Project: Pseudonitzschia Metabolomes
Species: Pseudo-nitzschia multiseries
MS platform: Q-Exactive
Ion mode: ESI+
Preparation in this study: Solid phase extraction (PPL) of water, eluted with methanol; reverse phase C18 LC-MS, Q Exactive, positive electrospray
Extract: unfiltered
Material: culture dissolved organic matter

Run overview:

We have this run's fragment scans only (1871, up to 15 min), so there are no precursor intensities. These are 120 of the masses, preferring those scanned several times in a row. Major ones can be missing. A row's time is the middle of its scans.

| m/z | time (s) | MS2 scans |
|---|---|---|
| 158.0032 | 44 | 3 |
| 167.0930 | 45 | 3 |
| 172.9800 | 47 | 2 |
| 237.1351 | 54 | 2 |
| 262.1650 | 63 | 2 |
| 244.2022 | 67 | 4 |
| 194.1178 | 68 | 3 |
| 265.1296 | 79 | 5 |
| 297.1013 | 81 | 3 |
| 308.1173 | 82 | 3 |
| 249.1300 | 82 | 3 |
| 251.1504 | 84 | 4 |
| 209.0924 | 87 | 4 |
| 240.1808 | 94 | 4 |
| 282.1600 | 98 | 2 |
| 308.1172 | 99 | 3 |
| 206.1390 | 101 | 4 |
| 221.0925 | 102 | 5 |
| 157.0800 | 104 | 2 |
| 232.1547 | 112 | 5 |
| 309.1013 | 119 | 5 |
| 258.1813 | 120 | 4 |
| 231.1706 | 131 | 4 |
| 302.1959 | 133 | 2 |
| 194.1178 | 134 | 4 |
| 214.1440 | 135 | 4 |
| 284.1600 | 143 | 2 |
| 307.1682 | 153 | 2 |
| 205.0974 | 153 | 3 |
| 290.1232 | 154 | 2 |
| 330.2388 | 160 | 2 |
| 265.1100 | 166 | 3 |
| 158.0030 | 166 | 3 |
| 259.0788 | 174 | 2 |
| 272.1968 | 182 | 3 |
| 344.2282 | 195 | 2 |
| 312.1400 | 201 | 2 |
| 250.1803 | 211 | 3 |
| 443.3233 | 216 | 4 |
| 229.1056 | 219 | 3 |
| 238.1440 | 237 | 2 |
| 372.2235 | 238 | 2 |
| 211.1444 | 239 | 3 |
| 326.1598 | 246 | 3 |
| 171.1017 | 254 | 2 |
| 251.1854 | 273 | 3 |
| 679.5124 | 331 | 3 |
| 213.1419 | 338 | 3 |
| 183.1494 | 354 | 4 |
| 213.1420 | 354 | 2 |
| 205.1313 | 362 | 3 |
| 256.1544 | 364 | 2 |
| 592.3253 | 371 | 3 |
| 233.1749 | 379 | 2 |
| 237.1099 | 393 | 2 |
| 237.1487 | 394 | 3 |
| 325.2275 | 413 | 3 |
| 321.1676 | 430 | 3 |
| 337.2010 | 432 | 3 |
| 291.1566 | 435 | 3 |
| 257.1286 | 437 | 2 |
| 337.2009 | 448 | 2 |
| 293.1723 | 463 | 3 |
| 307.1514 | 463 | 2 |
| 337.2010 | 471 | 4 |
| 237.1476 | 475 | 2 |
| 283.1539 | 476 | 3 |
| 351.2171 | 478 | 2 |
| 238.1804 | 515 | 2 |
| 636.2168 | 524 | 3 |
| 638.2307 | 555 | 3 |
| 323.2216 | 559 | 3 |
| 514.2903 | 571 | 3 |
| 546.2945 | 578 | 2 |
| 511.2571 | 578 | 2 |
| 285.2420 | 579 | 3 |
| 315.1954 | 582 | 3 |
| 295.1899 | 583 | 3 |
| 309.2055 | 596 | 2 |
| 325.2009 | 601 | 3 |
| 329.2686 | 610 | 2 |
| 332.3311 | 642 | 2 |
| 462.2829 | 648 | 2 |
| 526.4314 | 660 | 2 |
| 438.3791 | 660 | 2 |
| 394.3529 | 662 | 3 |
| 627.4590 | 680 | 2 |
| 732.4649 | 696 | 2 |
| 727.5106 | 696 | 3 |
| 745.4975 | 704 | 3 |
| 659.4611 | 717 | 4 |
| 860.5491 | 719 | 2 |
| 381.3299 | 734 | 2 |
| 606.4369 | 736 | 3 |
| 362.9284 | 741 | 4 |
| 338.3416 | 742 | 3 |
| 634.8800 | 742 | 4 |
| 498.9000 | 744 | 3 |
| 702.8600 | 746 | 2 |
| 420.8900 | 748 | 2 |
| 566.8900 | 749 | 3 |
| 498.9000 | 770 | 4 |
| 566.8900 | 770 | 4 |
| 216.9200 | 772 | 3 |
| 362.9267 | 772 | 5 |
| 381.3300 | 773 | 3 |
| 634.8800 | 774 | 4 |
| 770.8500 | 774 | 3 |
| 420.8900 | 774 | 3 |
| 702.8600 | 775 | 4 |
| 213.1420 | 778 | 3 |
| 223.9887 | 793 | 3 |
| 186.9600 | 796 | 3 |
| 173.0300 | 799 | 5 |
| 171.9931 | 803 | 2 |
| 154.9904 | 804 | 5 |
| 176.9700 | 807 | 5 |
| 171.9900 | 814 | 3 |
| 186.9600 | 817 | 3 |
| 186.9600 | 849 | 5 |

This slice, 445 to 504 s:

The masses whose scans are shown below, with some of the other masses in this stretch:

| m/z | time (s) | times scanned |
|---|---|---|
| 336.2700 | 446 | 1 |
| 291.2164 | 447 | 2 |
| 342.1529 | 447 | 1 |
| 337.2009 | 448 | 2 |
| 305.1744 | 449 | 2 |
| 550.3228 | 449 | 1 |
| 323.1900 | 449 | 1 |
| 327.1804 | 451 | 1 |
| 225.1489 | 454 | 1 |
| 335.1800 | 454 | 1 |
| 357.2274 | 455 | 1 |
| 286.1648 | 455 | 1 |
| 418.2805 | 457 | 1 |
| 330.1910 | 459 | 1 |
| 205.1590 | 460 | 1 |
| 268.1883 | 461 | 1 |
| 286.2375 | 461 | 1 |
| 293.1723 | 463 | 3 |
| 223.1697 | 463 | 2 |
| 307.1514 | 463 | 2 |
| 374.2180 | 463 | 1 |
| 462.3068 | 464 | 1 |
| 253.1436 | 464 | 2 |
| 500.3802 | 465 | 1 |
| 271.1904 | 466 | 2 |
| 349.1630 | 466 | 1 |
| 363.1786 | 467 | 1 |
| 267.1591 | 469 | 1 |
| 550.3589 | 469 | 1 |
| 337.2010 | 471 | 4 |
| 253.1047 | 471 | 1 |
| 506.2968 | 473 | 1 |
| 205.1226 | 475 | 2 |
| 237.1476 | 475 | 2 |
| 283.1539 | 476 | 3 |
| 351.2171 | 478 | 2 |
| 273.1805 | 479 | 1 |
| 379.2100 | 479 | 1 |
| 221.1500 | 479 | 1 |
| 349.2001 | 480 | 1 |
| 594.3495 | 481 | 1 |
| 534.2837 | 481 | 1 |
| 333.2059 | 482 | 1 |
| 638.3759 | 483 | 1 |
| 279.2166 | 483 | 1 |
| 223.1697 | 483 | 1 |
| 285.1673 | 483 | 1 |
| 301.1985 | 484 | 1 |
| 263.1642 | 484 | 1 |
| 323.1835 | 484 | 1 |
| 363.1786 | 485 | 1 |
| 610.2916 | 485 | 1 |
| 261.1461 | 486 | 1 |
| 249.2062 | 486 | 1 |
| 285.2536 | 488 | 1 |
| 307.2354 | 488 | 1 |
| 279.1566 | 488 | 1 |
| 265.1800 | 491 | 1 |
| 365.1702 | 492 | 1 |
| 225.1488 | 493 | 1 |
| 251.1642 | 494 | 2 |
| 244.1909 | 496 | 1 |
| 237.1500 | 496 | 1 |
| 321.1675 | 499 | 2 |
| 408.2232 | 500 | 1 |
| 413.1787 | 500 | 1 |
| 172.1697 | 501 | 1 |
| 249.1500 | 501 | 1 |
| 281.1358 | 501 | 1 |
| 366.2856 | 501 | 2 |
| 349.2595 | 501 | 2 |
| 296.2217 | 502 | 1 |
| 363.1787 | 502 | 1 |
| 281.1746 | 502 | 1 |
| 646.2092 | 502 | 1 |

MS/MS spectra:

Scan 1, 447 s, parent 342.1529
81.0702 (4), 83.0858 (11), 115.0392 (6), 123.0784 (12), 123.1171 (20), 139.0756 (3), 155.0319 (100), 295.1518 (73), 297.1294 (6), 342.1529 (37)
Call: Fragments with one fitting formula: 123.1171 C9H15+, 115.0392 C5H7O3+, 83.0858 C6H11+. Tentative formulas, best first: C14H25NNaO7+ 0.09. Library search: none.

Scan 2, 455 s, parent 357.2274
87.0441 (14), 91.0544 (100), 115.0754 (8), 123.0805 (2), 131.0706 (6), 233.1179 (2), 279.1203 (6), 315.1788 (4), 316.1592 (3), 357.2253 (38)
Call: Ion formula probably C19H33O6+. This ion alone may not settle the call. Confidence 0.68.

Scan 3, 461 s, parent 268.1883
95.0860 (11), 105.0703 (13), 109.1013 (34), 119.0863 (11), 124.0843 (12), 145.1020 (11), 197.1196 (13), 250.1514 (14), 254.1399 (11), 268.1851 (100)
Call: No formula scored well. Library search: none.

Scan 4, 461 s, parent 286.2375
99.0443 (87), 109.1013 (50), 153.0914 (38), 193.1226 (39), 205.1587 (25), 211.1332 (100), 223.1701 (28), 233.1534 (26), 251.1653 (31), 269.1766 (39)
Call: Ion formula probably C16H32NO3+. A better scan would help confirm this. Confidence 0.76.

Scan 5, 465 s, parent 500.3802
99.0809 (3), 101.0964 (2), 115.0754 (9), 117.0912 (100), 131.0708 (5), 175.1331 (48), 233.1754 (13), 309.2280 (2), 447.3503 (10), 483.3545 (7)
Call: [M+NH4]+ of C24H50O9, probably PPG (8), CC(O)COC(C)COC(C)COC(C)COC(C)COC(C)COC(C)COC(C)CO. Confidence 0.77.
Possible structures for C24H50O9 [M+NH4]+ (probability): 0.77 PPG (8), CC(O)COC(C)COC(C)COC(C)COC(C)COC(C)COC(C)COC(C)CO; 0.05 OCCCOCCCOCCCOCCCOCCCOCCCOCCCOCCCO; 0.04 CC(O)COC(C)COC(C)COC(C)COCC(C)OCC(C)OCC(C)OCC(C)O; 0.14 not listed

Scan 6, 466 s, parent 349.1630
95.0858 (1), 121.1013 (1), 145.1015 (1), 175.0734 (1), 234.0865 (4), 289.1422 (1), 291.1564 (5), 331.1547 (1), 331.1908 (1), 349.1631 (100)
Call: Precursor loses C2H4O2 to 289.1422. Ion formula probably C17H26NaO6+. A better scan would help confirm this. Confidence 0.70.

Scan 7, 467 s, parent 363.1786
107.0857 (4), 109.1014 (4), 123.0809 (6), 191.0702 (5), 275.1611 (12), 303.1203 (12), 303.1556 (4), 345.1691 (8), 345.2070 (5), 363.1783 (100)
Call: Precursor loses H2O to 345.1691. Ion formula probably C18H28NaO6+. Confidence 0.82.

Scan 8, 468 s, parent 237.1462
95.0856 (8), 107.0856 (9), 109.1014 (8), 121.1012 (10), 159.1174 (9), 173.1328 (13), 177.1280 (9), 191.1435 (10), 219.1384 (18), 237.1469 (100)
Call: Ion C12H22NaO3+, likely [M+Na]+ of C12H22O3; structure open. This ion alone may not settle the call. Confidence 0.87.

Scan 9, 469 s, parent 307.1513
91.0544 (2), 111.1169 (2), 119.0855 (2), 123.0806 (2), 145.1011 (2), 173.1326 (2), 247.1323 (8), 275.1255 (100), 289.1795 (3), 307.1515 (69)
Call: Precursor loses CH4O to 275.1255. Ion C15H24NaO5+, likely [M+Na]+ of C15H24O5; structure open. A better scan would help confirm this. Confidence 0.86.

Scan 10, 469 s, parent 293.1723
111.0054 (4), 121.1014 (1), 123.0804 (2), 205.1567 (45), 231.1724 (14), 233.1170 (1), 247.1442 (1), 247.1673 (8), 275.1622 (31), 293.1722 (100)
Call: Precursor loses H2O to 275.1622, CH2O2 to 247.1673. Ion C15H26NaO4+, likely [M+Na]+ of C15H26O4; structure open. Confidence 0.84.

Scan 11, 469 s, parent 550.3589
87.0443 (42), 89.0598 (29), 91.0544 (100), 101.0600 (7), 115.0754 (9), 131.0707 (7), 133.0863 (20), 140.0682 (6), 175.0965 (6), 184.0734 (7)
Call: Ion formula probably C27H52NO10+. Confidence 0.51.

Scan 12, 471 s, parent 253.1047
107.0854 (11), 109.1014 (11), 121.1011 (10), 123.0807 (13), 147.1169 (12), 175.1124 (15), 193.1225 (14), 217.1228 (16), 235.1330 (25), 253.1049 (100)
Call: Ion C11H18NaO5+, likely [M+Na]+ of C11H18O5; structure open. Confidence 0.78.

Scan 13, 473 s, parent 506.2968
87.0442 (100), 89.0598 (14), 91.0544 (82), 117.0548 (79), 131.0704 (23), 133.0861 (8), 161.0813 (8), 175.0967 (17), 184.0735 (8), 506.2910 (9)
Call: Tentatively COC(=O)COCCOCCOCCOCCOCCOCCOCCOCc1ccccc1 or a related isomer (C24H40O10, [M+NH4]+). Confidence 0.52.
Possible structures for C24H40O10 [M+NH4]+ (probability): 0.22 COC(=O)COCCOCCOCCOCCOCCOCCOCCOCc1ccccc1; 0.14 O=C(CCOCCOCCOCCOCCOCCOCCOCCO)OCc1ccccc1; 0.12 O=C(O)CCOCCOCCOCCOCCOCCOCCOCCOCc1ccccc1; 0.52 not listed

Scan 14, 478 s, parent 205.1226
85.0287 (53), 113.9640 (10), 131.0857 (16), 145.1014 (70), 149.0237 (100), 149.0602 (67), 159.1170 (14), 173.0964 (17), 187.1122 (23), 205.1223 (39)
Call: Precursor loses H2O to 187.1122, CH4O to 173.0964, C4H8 to 149.0602, C2H4O2 to 145.1014. The ion is C13H17O2+. Confidence 0.99.

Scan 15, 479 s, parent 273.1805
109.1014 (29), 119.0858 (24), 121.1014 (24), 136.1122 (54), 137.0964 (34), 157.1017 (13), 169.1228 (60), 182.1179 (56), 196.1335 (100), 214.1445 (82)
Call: Precursor loses C3H9NO2 to 182.1179. Fragments with one fitting formula: 169.1228 C10H17O2+, 137.0964 C9H13O+, 136.1122 C9H14N+, 121.1014 C9H13+, 109.1014 C8H13+. Tentative formulas, best first: C13H25N2O4+ 0.33. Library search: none.

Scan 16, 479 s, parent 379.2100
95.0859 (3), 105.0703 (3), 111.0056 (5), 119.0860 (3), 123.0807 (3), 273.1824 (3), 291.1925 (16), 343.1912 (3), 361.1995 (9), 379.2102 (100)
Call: Precursor loses H2O to 361.1995. Ion formula probably C19H32NaO6+. Confidence 0.61.

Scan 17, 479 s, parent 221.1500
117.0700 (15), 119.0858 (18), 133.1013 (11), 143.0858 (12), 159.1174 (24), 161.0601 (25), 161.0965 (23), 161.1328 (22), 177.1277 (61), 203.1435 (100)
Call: No formula scored well. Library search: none.

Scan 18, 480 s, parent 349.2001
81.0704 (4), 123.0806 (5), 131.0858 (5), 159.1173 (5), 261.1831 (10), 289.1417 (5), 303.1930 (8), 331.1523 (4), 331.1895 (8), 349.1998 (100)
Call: Precursor loses H2O to 331.1895. Ion formula probably C20H29O5+. A better scan would help confirm this. Confidence 0.85.

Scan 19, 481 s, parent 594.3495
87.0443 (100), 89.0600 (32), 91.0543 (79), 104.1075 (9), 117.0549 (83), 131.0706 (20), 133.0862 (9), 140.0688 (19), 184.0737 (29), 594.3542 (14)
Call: Ion C28H52NO12+, likely [M+NH4]+ of C28H48O12; structure open. Confidence 0.83.
Possible structures for C28H48O12 [M+NH4]+ (probability): 0.19 O=C(O)CCOCCOCCOCCOCCOCCOCCOCCOCCOCCOCc1ccccc1; 0.15 O=C(CCOCCOCCOCCOCCOCCOCCOCCOCCOCCO)OCc1ccccc1; 0.04 COC(=O)COCCOCCOCCOCCOCCOCCOCCOCCOCCOCc1ccccc1; 0.03 COC(=O)CCOCCOCCOCCOCCOCCOCCOCCOCC(O)COCc1ccccc1 (in silico); 0.59 not listed

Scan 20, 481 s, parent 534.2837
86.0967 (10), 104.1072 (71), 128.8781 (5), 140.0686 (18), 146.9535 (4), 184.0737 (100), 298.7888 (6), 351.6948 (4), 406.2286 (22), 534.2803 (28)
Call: Fragments with one fitting formula: 104.1072 C5H14NO+, 86.0967 C5H12N+. No formula scored well. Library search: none.

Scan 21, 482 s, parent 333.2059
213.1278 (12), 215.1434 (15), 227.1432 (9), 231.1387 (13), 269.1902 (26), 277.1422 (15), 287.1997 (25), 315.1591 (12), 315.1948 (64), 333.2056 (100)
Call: Precursor loses H2O to 315.1948, CH2O2 to 287.1997, CH2O2 + H2O to 269.1902. Ion C20H29O4+, likely [M+H]+ of C20H28O4; structure open. Confidence 0.84.

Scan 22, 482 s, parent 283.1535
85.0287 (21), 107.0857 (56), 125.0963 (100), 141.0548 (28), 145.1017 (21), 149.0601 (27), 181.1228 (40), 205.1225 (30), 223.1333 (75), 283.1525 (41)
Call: Precursor loses C2H4O2 to 223.1333. Ion C15H23O5+, likely [M+H]+ of C15H22O5; structure open. Confidence 0.86.

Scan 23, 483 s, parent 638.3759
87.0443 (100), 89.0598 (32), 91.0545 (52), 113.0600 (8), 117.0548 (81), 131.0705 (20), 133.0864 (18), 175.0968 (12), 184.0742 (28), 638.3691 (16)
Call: Ion C30H56NO13+, likely [M+NH4]+ of C30H52O13; structure open. Confidence 0.85.
Possible structures for C30H52O13 [M+NH4]+ (probability): 0.20 O=C(O)CCOCCOCCOCCOCCOCCOCCOCCOCCOCCOCCOCc1ccccc1; 0.17 COC(=O)COCCOCCOCCOCCOCCOCCOCCOCCOCCOCCOCc1ccccc1; 0.09 O=C(CCOCCOCCOCCOCCOCCOCCOCCOCCOCCOCCO)OCc1ccccc1; 0.03 COC(=O)CCOCCOCCOCCOCCOCCOCCOCCOCCOCCOCCOc1ccccc1; 0.51 not listed

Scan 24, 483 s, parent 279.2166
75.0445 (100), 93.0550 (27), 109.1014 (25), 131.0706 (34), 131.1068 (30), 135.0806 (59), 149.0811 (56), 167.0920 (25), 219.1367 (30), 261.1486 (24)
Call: Ion formula probably C14H31O5+. The call may need more than this one scan. Confidence 0.54.

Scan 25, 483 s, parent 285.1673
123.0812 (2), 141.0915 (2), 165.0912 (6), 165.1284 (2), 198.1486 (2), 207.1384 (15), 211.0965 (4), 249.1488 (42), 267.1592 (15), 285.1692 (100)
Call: The ion is C13H26NaO5+. This ion alone may not settle the call.

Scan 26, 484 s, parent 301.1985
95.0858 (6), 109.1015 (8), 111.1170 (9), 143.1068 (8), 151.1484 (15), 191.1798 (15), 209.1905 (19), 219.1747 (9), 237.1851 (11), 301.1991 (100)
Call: Fragments with one fitting formula: 151.1484 C11H19+, 111.1170 C8H15+, 109.1015 C8H13+, 95.0858 C7H11+. No formula scored well. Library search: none.

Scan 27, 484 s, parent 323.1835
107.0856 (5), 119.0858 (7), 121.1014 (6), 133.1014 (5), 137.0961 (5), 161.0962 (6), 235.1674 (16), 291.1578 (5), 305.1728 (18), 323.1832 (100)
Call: Precursor loses H2O to 305.1728, CH4O to 291.1578. Ion formula probably C16H28NaO5+. Confidence 0.73.

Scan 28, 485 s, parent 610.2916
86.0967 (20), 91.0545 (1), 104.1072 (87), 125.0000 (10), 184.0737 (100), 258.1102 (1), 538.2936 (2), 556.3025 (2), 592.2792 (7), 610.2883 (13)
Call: Fragments with one fitting formula: 104.1072 C5H14NO+, 86.0967 C5H12N+. No formula scored well. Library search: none.

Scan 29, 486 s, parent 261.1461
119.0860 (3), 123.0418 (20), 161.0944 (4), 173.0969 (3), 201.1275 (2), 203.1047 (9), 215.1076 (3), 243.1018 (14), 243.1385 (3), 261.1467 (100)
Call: Ion C14H22NaO3+, likely [M+Na]+ of C14H22O3; structure open. Confidence 0.80.

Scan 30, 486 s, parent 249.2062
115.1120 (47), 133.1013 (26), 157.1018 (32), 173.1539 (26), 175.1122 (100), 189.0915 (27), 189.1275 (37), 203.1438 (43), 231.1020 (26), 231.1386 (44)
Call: Ion formula probably C13H29O4+. A better scan would help confirm this.

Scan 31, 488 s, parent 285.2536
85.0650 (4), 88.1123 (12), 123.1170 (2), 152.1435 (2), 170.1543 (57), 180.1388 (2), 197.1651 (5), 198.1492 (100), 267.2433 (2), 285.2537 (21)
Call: [M+H]+ of C16H32N2O2; best candidate, uncertain: N,N'-dipentylhexanediamide, CCCCCNC(=O)CCCCC(=O)NCCCCC. Confidence 0.59.
Possible structures for C16H32N2O2 [M+H]+ (probability): 0.59 N,N'-dipentylhexanediamide, CCCCCNC(=O)CCCCC(=O)NCCCCC; 0.06 N,N'-bis(3-methylbutyl)hexanediamide, CC(C)CCNC(=O)CCCCC(=O)NCCC(C)C; 0.35 not listed

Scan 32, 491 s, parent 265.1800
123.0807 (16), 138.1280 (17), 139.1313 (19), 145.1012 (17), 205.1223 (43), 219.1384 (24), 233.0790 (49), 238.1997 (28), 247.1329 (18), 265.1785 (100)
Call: Precursor loses C2H6O to 219.1384. Fragments with one fitting formula: 145.1012 C11H13+, 123.0807 C8H11O+. No formula scored well. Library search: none.

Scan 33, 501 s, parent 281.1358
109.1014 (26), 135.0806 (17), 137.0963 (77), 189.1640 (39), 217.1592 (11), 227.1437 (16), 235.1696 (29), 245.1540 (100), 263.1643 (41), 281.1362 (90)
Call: Ion formula probably C13H22NaO5+. This ion alone may not settle the call.

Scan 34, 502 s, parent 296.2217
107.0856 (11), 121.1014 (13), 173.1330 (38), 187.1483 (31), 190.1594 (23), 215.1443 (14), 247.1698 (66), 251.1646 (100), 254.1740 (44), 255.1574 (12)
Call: Precursor loses C3H6 to 254.1740, C2H7N to 251.1646. Ion formula probably C17H30NO3+. Confidence 0.74.

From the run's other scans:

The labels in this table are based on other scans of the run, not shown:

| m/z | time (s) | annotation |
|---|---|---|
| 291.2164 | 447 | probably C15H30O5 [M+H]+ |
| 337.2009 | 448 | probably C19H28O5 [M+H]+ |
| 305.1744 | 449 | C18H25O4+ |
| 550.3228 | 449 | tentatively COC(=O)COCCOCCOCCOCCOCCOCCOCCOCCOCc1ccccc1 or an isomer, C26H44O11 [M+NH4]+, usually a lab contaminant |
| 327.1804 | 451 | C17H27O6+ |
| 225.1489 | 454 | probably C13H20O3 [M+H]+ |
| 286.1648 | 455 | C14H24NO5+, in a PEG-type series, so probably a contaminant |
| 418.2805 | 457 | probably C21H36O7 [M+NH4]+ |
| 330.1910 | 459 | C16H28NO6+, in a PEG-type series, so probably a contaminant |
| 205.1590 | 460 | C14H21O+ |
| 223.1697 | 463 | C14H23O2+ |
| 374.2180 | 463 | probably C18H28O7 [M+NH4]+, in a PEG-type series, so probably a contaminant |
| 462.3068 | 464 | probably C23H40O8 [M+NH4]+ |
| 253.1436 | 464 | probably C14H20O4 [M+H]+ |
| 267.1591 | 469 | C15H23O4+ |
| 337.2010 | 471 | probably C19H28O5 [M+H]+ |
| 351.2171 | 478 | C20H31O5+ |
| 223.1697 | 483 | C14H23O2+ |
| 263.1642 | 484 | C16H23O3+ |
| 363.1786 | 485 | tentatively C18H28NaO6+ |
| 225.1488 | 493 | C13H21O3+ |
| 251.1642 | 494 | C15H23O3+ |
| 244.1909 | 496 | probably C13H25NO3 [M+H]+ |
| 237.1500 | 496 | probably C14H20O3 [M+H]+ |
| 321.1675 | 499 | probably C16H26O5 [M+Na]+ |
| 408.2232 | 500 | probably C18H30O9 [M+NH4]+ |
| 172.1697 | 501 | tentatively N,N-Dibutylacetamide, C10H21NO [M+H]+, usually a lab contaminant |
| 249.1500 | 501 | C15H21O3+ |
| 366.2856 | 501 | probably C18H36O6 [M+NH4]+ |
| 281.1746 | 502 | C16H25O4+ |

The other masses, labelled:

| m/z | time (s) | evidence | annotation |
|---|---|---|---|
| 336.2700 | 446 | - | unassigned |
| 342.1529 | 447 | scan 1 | unassigned |
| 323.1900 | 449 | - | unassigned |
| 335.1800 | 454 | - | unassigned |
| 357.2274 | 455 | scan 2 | tentatively C19H33O6+ |
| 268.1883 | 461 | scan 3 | unassigned |
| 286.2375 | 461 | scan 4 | tentatively C16H32NO3+ |
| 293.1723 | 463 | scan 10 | probably C15H26O4 [M+Na]+ |
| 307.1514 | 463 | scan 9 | probably C15H24O5 [M+Na]+ |
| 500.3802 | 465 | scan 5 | likely PPG (8), C24H50O9 [M+NH4]+, usually a lab contaminant |
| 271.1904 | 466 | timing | probably [M+H]+ of the molecule that gives 293.1723 (C15H26O4) |
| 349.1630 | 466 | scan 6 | tentatively C17H26NaO6+ |
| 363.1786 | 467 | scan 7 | tentatively C18H28NaO6+ |
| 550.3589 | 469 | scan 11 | tentatively C27H52NO10+ |
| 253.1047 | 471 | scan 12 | probably C11H18O5 [M+Na]+ |
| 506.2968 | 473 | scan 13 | tentatively COC(=O)COCCOCCOCCOCCOCCOCCOCCOCc1ccccc1 or an isomer, C24H40O10 [M+NH4]+, usually a lab contaminant |
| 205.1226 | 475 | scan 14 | C13H17O2+ |
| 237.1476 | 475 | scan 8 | probably C12H22O3 [M+Na]+ |
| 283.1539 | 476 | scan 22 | probably C15H22O5 [M+H]+ |
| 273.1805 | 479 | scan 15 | unassigned |
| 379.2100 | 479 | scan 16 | tentatively C19H32NaO6+ |
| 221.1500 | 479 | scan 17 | unassigned |
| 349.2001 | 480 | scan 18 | tentatively C20H29O5+ |
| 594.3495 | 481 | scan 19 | probably C28H48O12 [M+NH4]+ |
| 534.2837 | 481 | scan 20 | unassigned |
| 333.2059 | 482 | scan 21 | probably C20H28O4 [M+H]+ |
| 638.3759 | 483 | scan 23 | probably C30H52O13 [M+NH4]+ |
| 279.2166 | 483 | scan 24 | tentatively C14H31O5+ |
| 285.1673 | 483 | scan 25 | probably C13H26NaO5+ |
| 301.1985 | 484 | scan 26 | unassigned |
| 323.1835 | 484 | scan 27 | tentatively C16H28NaO5+ |
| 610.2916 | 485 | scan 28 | unassigned |
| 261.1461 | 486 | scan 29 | probably C14H22O3 [M+Na]+ |
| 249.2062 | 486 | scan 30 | tentatively C13H29O4+ |
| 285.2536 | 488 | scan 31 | tentatively N,N'-dipentylhexanediamide, C16H32N2O2 [M+H]+, usually a lab contaminant |
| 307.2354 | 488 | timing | probably [M+Na]+ of the molecule that gives 285.2536 (tentatively N,N'-dipentylhexanediamide), usually a lab contaminant |
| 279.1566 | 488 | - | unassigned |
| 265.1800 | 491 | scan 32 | unassigned |
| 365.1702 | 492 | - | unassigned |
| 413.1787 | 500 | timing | probably [M+Na]+ of the molecule that gives 408.2232 (C18H30O9) |
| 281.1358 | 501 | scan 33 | tentatively C13H22NaO5+ |
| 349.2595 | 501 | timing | probably [M+H]+ of the molecule that gives 366.2856 (C18H36O6) |
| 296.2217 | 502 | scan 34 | tentatively C17H30NO3+ |
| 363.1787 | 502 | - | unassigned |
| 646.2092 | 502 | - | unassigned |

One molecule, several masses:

- At 463 s, 2 masses probably come from one molecule, C15H26O4: 293.1723 [M+Na]+ and 271.1904 [M+H]+.
- At 488 s, 2 masses probably come from one molecule, tentatively N,N'-dipentylhexanediamide (C16H32N2O2), usually a lab contaminant: 285.2536 [M+H]+ and 307.2354 [M+Na]+.
- At 500 s, 2 masses probably come from one molecule, C18H30O9: 408.2232 [M+NH4]+ and 413.1787 [M+Na]+.
- At 501 s, 2 masses probably come from one molecule, C18H36O6: 366.2856 [M+NH4]+ and 349.2595 [M+H]+.